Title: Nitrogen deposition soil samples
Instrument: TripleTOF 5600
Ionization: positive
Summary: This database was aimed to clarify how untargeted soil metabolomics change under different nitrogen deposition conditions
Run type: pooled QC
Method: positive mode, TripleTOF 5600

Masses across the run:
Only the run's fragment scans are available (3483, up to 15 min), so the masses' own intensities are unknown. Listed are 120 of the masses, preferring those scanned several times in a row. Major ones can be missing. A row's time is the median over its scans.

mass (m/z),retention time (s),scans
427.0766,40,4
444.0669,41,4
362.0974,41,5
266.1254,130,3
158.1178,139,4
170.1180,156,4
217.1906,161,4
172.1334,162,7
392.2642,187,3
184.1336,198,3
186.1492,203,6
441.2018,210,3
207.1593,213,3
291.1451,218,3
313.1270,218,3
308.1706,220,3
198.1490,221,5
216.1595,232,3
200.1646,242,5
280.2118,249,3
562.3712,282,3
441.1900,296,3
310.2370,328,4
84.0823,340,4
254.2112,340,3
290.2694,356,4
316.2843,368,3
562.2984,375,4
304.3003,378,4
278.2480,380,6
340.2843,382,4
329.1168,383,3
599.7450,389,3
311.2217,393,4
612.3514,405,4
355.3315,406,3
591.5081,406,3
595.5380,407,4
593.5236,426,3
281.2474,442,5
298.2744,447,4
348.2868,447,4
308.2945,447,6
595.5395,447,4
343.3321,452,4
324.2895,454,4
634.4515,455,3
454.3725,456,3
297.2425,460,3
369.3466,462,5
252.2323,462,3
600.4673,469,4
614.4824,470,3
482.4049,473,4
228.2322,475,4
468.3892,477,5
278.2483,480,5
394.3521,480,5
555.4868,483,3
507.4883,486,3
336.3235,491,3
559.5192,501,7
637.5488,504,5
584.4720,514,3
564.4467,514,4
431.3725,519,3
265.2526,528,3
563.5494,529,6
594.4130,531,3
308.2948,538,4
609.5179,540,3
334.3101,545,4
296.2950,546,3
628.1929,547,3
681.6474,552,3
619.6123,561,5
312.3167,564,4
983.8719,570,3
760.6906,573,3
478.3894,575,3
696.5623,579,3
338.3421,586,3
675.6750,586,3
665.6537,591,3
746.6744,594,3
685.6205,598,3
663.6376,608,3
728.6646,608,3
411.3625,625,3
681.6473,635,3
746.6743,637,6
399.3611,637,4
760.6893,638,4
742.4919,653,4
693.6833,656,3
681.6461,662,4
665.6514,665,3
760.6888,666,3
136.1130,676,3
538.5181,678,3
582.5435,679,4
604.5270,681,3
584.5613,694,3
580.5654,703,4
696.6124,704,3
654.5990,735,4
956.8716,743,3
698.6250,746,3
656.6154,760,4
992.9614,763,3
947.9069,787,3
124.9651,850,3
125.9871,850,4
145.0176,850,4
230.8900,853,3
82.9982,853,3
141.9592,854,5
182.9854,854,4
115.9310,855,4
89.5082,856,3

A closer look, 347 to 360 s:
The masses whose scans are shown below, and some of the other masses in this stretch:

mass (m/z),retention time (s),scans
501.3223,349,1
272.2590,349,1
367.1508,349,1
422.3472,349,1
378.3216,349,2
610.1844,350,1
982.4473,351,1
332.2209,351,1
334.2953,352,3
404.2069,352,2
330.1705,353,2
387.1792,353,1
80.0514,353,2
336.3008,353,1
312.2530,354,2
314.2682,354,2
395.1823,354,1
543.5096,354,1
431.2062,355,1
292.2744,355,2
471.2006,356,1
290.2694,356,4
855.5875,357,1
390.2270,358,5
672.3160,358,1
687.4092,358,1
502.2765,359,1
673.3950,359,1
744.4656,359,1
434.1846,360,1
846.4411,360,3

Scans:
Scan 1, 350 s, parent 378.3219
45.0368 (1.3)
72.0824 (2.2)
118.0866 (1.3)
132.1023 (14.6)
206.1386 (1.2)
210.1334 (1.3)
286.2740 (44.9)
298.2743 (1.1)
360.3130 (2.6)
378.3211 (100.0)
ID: The ion is C20H44NO5+. (p = 0.97).
Fragment ions: m/z 72.0824 C4H10N+ | m/z 132.1023 C6H14NO2+ | m/z 286.2740 C17H36NO2+ loss of C3H8O3 | m/z 360.3130 C20H42NO4+ loss of H2O | m/z 378.3211 precursor
Chance of each structure for C20H44NO5 [M]+: CCCCCCCCCCCC[N+](CCO)(CC(O)CO)CC(O)CO (in silico) (0.20) | not listed (0.80)

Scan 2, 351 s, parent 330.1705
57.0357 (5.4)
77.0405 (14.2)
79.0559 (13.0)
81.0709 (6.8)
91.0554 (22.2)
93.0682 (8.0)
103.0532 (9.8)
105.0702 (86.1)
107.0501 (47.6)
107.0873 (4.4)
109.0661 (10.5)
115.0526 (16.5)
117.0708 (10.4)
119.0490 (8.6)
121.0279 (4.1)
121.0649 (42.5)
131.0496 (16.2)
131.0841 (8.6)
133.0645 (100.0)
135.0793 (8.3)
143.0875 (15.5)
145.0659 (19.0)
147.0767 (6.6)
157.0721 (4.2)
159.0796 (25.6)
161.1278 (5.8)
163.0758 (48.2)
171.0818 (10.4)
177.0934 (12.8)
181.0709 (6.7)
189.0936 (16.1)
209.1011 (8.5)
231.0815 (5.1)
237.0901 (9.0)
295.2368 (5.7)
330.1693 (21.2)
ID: Tentatively c1cc(OCC2CO2)ccc1Cc1ccc(OCC2CO2)cc1 or a related isomer (C19H20O4, [M+NH4]+). (p = 0.56). Likely class: Benzene and substituted derivatives.
Fragment ions: m/z 77.0405 C6H5+ | m/z 79.0559 C6H7+ | m/z 81.0709 C6H9+ | m/z 91.0554 C7H7+ | m/z 103.0532 C8H7+ | m/z 105.0702 C8H9+ | m/z 107.0501 C7H7O+ | m/z 107.0873 C8H11+ | m/z 109.0661 C7H9O+ | m/z 117.0708 C9H9+ | m/z 119.0490 C8H7O+ | m/z 121.0279 C7H5O2+ | m/z 121.0649 C8H9O+ | m/z 131.0496 C9H7O+ | m/z 131.0841 C10H11+ | m/z 133.0645 C9H9O+ | m/z 135.0793 C9H11O+ | m/z 143.0875 C11H11+ | m/z 145.0659 C10H9O+ | m/z 159.0796 C11H11O+ | m/z 163.0758 C10H11O2+ | m/z 171.0818 C12H11O+ | m/z 177.0934 C11H13O2+ | m/z 189.0936 C12H13O2+ | m/z 231.0815 C17H11O+ | m/z 237.0901 C16H13O2+ | m/z 330.1693 precursor
Chance of each structure for C19H20O4 [M+NH4]+: c1cc(OCC2CO2)ccc1Cc1ccc(OCC2CO2)cc1 (0.30) | c1ccc(OCC2CO2)c(Cc2ccccc2OCC2CO2)c1 (0.12) | c1ccc(OCC2CO2)c(Cc2ccc(OCC3CO3)cc2)c1 (0.07) | not listed (0.51)

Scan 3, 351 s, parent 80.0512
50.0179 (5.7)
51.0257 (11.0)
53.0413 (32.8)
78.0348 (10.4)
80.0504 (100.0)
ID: The ion is C5H6N+.

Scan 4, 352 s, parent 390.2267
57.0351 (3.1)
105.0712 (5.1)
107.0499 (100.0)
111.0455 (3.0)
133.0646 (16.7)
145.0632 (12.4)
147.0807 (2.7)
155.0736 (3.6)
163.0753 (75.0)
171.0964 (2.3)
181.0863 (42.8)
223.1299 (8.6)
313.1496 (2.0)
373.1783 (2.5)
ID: Likely formula C22H28O5 ([M+NH4]+, ion C22H32NO5+). (p = 0.89). Likely class: Benzene and substituted derivatives.
Fragment ions: m/z 105.0712 C8H9+ | m/z 107.0499 C7H7O+ | m/z 133.0646 C9H9O+ | m/z 163.0753 C10H11O2+ | m/z 181.0863 C10H13O3+
Chance of each structure for C22H28O5 [M+NH4]+: CC(C)OCC(O)COc1ccc(Cc2ccc(OCC3CO3)cc2)cc1 (in silico) (0.16) | not listed (0.84)

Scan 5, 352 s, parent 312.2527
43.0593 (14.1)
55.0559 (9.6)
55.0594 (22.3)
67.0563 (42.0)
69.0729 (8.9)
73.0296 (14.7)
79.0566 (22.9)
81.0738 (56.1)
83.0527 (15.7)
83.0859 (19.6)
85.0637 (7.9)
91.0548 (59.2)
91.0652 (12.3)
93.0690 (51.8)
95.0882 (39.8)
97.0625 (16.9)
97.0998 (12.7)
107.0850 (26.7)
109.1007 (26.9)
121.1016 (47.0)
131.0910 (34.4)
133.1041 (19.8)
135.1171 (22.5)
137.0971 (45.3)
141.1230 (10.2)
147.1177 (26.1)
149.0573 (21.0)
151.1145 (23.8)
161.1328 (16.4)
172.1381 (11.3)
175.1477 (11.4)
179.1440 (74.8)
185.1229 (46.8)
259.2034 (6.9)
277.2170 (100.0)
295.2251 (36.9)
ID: The ion is C18H34NO3+. (p = 1.00).
Fragment ions: m/z 55.0559 C4H7+ | m/z 67.0563 C5H7+ | m/z 73.0296 C3H5O2+ | m/z 83.0859 C6H11+ | m/z 85.0637 C5H9O+ | m/z 91.0548 C7H7+ | m/z 93.0690 C7H9+ | m/z 97.0998 C7H13+ | m/z 107.0850 C8H11+ | m/z 109.1007 C8H13+ | m/z 121.1016 C9H13+ | m/z 135.1171 C10H15+ | m/z 137.0971 C9H13O+ | m/z 147.1177 C11H15+ | m/z 161.1328 C12H17+ | m/z 179.1440 C12H19O+ | m/z 259.2034 C18H27O+ loss of 2 H2O + NH3 | m/z 277.2170 C18H29O2+ loss of H2O + NH3 | m/z 295.2251 C18H31O3+ loss of NH3

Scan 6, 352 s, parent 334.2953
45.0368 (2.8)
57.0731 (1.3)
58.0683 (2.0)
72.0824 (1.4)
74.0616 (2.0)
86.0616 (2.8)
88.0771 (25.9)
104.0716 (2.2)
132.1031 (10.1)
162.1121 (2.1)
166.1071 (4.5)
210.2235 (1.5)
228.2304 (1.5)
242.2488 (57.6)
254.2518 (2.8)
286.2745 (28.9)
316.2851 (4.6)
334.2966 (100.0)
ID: Likely formula C18H39NO4 ([M+H]+, ion C18H40NO4+). (p = 0.93). Likely class: Organonitrogen compounds.
Fragment ions: m/z 86.0616 C4H8NO+ | m/z 88.0771 C4H10NO+ | m/z 132.1031 C6H14NO2+ | m/z 166.1071 C6H16NO4+ | m/z 242.2488 C15H32NO+ loss of C3H8O3 | m/z 286.2745 C17H36NO2+ loss of CH4O2 | m/z 316.2851 C18H38NO3+ loss of H2O | m/z 334.2966 precursor
Chance of each structure for C18H39NO4 [M+H]+: CCCCCCCCCCCC[N+]([O-])(CCO)CCOCCO (in silico) (0.12) | 3-[2,3-dihydroxypropyl(dodecyl)amino]propane-1,2-diol, CCCCCCCCCCCCN(CC(O)CO)CC(O)CO (0.11) | not listed (0.77)

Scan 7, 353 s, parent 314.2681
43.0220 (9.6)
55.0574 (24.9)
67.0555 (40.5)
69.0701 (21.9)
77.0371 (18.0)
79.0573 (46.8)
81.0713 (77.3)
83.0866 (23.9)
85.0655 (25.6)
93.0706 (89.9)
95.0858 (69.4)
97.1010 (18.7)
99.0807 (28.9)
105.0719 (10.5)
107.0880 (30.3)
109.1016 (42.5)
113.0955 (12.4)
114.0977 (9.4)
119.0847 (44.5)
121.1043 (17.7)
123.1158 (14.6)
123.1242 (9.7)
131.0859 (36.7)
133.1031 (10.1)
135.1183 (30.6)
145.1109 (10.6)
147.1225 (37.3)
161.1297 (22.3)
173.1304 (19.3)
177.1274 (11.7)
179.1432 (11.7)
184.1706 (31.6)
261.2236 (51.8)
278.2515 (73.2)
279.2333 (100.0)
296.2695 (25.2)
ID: The ion is C18H36NO3+. (p = 1.00).
Fragment ions: m/z 67.0555 C5H7+ | m/z 69.0701 C5H9+ | m/z 77.0371 C6H5+ | m/z 81.0713 C6H9+ | m/z 83.0866 C6H11+ | m/z 85.0655 C5H9O+ | m/z 93.0706 C7H9+ | m/z 95.0858 C7H11+ | m/z 97.1010 C7H13+ | m/z 99.0807 C6H11O+ | m/z 105.0719 C8H9+ | m/z 109.1016 C8H13+ | m/z 113.0955 C7H13O+ | m/z 119.0847 C9H11+ | m/z 123.1158 C9H15+ | m/z 131.0859 C10H11+ | m/z 133.1031 C10H13+ | m/z 135.1183 C10H15+ | m/z 184.1706 C11H22NO+ | m/z 261.2236 C18H29O+ loss of 2 H2O + NH3 | m/z 278.2515 C18H32NO+ loss of 2 H2O | m/z 279.2333 C18H31O2+ loss of H2O + NH3

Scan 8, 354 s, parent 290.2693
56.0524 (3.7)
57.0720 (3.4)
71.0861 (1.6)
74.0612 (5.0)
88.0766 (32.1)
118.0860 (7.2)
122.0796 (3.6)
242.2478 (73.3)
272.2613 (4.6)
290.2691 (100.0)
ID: Likely formula C16H35NO3 ([M+H]+, ion C16H36NO3+). (p = 0.84). Likely class: Organonitrogen compounds. This scan alone may not settle the call.
Fragment ions: m/z 74.0612 C3H8NO+ | m/z 88.0766 C4H10NO+ | m/z 118.0860 C5H12NO2+ | m/z 122.0796 C4H12NO3+ | m/z 242.2478 C15H32NO+ loss of CH4O2 | m/z 272.2613 C16H34NO2+ loss of H2O | m/z 290.2691 precursor
Chance of each structure for C16H35NO3 [M+H]+: N,N-bis(2-hydroxyethyl)dodecan-1-amine oxide, CCCCCCCCCCCC[N+]([O-])(CCO)CCO (0.44) | not listed (0.56)

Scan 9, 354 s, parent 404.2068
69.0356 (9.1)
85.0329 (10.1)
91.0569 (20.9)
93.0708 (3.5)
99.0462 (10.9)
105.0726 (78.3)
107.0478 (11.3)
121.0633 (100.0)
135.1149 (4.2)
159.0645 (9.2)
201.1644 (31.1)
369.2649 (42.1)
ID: The ion is C22H30NO6+. This ion alone may not settle the call. (p = 0.96).
Fragment ions: m/z 99.0462 C5H7O2+ | m/z 107.0478 C7H7O+ | m/z 121.0633 C8H9O+ | m/z 159.0645 C7H11O4+ | m/z 201.1644 C15H21+

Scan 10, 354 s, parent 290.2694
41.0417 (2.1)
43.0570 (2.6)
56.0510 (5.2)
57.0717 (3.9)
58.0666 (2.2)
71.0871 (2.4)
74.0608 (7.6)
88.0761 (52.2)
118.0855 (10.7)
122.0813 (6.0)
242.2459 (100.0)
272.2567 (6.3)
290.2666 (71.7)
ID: Likely formula C16H35NO3 ([M+H]+, ion C16H36NO3+). (p = 0.84). Likely class: Organonitrogen compounds. This scan alone may not settle the call.
Fragment ions: m/z 56.0510 C3H6N+ | m/z 74.0608 C3H8NO+ | m/z 88.0761 C4H10NO+ | m/z 118.0855 C5H12NO2+ | m/z 122.0813 C4H12NO3+ | m/z 242.2459 C15H32NO+ loss of CH4O2 | m/z 272.2567 C16H34NO2+ loss of H2O | m/z 290.2666 precursor
Chance of each structure for C16H35NO3 [M+H]+: N,N-bis(2-hydroxyethyl)dodecan-1-amine oxide, CCCCCCCCCCCC[N+]([O-])(CCO)CCO (0.44) | not listed (0.56)

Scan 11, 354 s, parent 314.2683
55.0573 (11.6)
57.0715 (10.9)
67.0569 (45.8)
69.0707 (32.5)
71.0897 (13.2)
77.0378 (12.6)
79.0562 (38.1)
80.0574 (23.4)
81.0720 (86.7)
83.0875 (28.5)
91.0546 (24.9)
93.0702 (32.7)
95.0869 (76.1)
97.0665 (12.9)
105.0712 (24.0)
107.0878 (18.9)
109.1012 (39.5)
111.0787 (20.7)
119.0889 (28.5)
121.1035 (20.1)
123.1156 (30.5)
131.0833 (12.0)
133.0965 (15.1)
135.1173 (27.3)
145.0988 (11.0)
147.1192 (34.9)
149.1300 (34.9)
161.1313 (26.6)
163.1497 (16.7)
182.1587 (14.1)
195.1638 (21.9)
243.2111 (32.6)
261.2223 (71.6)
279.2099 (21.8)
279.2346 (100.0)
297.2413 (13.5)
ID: The ion is C18H36NO3+. (p = 1.00).
Fragment ions: m/z 57.0715 C4H9+ | m/z 69.0707 C5H9+ | m/z 77.0378 C6H5+ | m/z 79.0562 C6H7+ | m/z 83.0875 C6H11+ | m/z 91.0546 C7H7+ | m/z 93.0702 C7H9+ | m/z 95.0869 C7H11+ | m/z 97.0665 C6H9O+ | m/z 105.0712 C8H9+ | m/z 109.1012 C8H13+ | m/z 123.1156 C9H15+ | m/z 135.1173 C10H15+ | m/z 161.1313 C12H17+ | m/z 163.1497 C12H19+ | m/z 243.2111 C18H27+ | m/z 261.2223 C18H29O+ loss of 2 H2O + NH3 | m/z 279.2346 C18H31O2+ loss of H2O + NH3 | m/z 297.2413 C18H33O3+ loss of NH3

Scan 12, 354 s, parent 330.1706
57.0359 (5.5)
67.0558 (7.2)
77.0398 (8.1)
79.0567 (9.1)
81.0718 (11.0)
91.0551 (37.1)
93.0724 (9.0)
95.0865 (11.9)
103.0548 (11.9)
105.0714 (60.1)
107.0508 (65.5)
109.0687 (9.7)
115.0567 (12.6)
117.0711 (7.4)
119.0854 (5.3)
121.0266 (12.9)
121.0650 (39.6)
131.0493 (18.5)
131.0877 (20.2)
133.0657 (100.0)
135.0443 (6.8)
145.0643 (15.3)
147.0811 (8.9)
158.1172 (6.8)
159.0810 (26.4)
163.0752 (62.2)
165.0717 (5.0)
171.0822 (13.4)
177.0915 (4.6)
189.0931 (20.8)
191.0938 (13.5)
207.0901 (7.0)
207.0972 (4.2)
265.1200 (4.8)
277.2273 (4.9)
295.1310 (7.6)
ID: The ion is C19H24NO4+. (p = 1.00). Likely class: Benzene and substituted derivatives.
Fragment ions: m/z 67.0558 C5H7+ | m/z 77.0398 C6H5+ | m/z 81.0718 C6H9+ | m/z 91.0551 C7H7+ | m/z 95.0865 C7H11+ | m/z 103.0548 C8H7+ | m/z 105.0714 C8H9+ | m/z 107.0508 C7H7O+ | m/z 117.0711 C9H9+ | m/z 119.0854 C9H11+ | m/z 121.0650 C8H9O+ | m/z 131.0493 C9H7O+ | m/z 131.0877 C10H11+ | m/z 133.0657 C9H9O+ | m/z 135.0443 C8H7O2+ | m/z 145.0643 C10H9O+ | m/z 147.0811 C10H11O+ | m/z 158.1172 C8H16NO2+ | m/z 159.0810 C11H11O+ | m/z 163.0752 C10H11O2+ | m/z 165.0717 C13H9+ | m/z 171.0822 C12H11O+ | m/z 177.0915 C11H13O2+ | m/z 189.0931 C12H13O2+ | m/z 265.1200 C18H17O2+ | m/z 295.1310 C19H19O3+ loss of H2O + NH3

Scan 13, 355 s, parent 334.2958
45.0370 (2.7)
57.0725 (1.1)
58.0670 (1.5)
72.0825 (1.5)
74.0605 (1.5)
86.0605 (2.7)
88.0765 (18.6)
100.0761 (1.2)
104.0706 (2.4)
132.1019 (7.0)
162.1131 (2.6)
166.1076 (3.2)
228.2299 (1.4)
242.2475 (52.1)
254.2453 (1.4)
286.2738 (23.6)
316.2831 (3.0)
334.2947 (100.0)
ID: Likely formula C18H39NO4 ([M+H]+, ion C18H40NO4+). (p = 0.93). Likely class: Organonitrogen compounds.
Fragment ions: m/z 86.0605 C4H8NO+ | m/z 88.0765 C4H10NO+ | m/z 104.0706 C4H10NO2+ | m/z 132.1019 C6H14NO2+ | m/z 162.1131 C7H16NO3+ | m/z 166.1076 C6H16NO4+ | m/z 242.2475 C15H32NO+ loss of C3H8O3 | m/z 286.2738 C17H36NO2+ loss of CH4O2 | m/z 316.2831 C18H38NO3+ loss of H2O | m/z 334.2947 precursor
Chance of each structure for C18H39NO4 [M+H]+: CCCCCCCCCCCC[N+]([O-])(CCO)CCOCCO (in silico) (0.12) | 3-[2,3-dihydroxypropyl(dodecyl)amino]propane-1,2-diol, CCCCCCCCCCCCN(CC(O)CO)CC(O)CO (0.11) | not listed (0.77)

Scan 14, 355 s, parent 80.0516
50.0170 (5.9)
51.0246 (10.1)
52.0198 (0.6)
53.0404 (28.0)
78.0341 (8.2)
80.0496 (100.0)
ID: The ion is C5H6N+. (p = 0.91). Likely class: Pyridines and derivatives.
Fragment ions: m/z 51.0246 C4H3+ loss of CH3N | m/z 53.0404 C4H5+ loss of HCN | m/z 80.0496 precursor

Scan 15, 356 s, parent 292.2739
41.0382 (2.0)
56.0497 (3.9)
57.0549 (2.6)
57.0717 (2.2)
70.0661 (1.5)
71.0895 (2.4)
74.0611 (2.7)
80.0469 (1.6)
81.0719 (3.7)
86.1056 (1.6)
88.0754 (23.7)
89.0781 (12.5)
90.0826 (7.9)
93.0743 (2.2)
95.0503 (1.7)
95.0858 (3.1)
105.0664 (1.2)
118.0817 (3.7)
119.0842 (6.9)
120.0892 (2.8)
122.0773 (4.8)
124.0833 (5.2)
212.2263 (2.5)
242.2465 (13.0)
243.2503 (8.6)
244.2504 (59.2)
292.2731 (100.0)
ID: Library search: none. No formula scored well. Fragments with one fitting formula: 88.0754 C4H10NO+, 81.0719 C6H9+, 56.0497 C3H6N+.

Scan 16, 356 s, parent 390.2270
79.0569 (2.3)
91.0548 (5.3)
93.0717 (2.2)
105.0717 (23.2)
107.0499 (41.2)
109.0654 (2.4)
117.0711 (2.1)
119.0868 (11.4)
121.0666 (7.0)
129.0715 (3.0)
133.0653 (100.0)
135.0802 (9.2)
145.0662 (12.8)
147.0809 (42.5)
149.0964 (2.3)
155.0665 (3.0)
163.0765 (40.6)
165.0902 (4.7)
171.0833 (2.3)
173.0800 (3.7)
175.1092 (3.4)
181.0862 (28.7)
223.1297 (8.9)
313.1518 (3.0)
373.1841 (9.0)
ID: The ion is C22H32NO5+. (p = 0.99).
Fragment ions: m/z 91.0548 C7H7+ | m/z 105.0717 C8H9+ | m/z 107.0499 C7H7O+ | m/z 119.0868 C9H11+ | m/z 121.0666 C8H9O+ | m/z 133.0653 C9H9O+ | m/z 135.0802 C9H11O+ | m/z 145.0662 C10H9O+ | m/z 147.0809 C10H11O+ | m/z 163.0765 C10H11O2+ | m/z 165.0902 C10H13O2+ | m/z 181.0862 C10H13O3+

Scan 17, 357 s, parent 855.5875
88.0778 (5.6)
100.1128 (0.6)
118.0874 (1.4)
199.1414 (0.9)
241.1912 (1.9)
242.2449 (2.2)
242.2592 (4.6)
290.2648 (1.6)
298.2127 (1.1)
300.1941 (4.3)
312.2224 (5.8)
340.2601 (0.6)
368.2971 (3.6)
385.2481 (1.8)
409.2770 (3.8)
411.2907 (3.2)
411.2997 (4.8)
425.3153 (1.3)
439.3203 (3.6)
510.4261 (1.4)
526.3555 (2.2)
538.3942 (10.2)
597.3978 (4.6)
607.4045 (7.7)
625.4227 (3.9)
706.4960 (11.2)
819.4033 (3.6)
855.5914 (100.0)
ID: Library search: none. No formula scored well. Fragments with one fitting formula: 118.0874 C5H12NO2+, 100.1128 C6H14N+, 88.0778 C4H10NO+.

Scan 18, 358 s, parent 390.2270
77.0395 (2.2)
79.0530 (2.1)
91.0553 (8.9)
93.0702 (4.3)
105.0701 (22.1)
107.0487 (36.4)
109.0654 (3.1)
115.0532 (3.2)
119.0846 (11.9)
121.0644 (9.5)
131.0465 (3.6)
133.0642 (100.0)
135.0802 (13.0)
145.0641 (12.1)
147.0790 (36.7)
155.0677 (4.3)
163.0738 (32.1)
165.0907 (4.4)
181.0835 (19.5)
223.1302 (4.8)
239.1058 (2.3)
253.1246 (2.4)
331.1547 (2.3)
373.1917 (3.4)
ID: The ion is C22H32NO5+. (p = 0.99).
Fragment ions: m/z 91.0553 C7H7+ | m/z 93.0702 C7H9+ | m/z 105.0701 C8H9+ | m/z 107.0487 C7H7O+ | m/z 119.0846 C9H11+ | m/z 121.0644 C8H9O+ | m/z 133.0642 C9H9O+ | m/z 135.0802 C9H11O+ | m/z 145.0641 C10H9O+ | m/z 147.0790 C10H11O+ | m/z 165.0907 C10H13O2+

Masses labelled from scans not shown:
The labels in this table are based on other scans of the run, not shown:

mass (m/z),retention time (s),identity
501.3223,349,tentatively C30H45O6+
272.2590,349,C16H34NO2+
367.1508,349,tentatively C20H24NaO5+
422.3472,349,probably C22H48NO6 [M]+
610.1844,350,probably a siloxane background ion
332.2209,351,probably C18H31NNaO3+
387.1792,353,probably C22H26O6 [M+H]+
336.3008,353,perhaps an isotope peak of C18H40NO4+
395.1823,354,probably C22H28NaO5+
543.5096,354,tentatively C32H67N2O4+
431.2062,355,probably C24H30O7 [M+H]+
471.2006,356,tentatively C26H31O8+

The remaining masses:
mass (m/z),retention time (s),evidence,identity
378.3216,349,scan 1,C20H44NO5+
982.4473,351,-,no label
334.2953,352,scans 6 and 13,probably C18H39NO4 [M+H]+
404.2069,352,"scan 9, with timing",probably [M+NH4]+ of the molecule that gives 387.1792 (C22H26O6)
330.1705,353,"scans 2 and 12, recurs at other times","tentatively c1cc(OCC2CO2)ccc1Cc1ccc(OCC2CO2)cc1 or an isomer, C19H20O4 [M+NH4]+, usually a lab contaminant (perhaps background, or a peak's tail)"
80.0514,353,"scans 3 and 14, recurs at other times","probably C5H6N+ (perhaps background, or a peak's tail)"
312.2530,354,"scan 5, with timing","C18H34NO3+, though it may just be [M+Na]+ of the molecule that gives 290.2694 (C16H35NO3)"
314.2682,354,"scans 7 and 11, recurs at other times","C18H36NO3+ (perhaps background, or a peak's tail)"
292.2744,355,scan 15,no label
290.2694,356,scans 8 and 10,probably C16H35NO3 [M+H]+
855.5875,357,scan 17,no label
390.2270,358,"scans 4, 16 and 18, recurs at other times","probably C22H28O5 [M+NH4]+ (perhaps background, or a peak's tail)"
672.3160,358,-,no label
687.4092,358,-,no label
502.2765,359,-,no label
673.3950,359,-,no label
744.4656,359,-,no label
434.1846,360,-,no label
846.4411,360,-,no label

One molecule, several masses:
- At 353 s, 2 masses probably come from one molecule, C22H26O6: 387.1792 [M+H]+ and 404.2069 [M+NH4]+.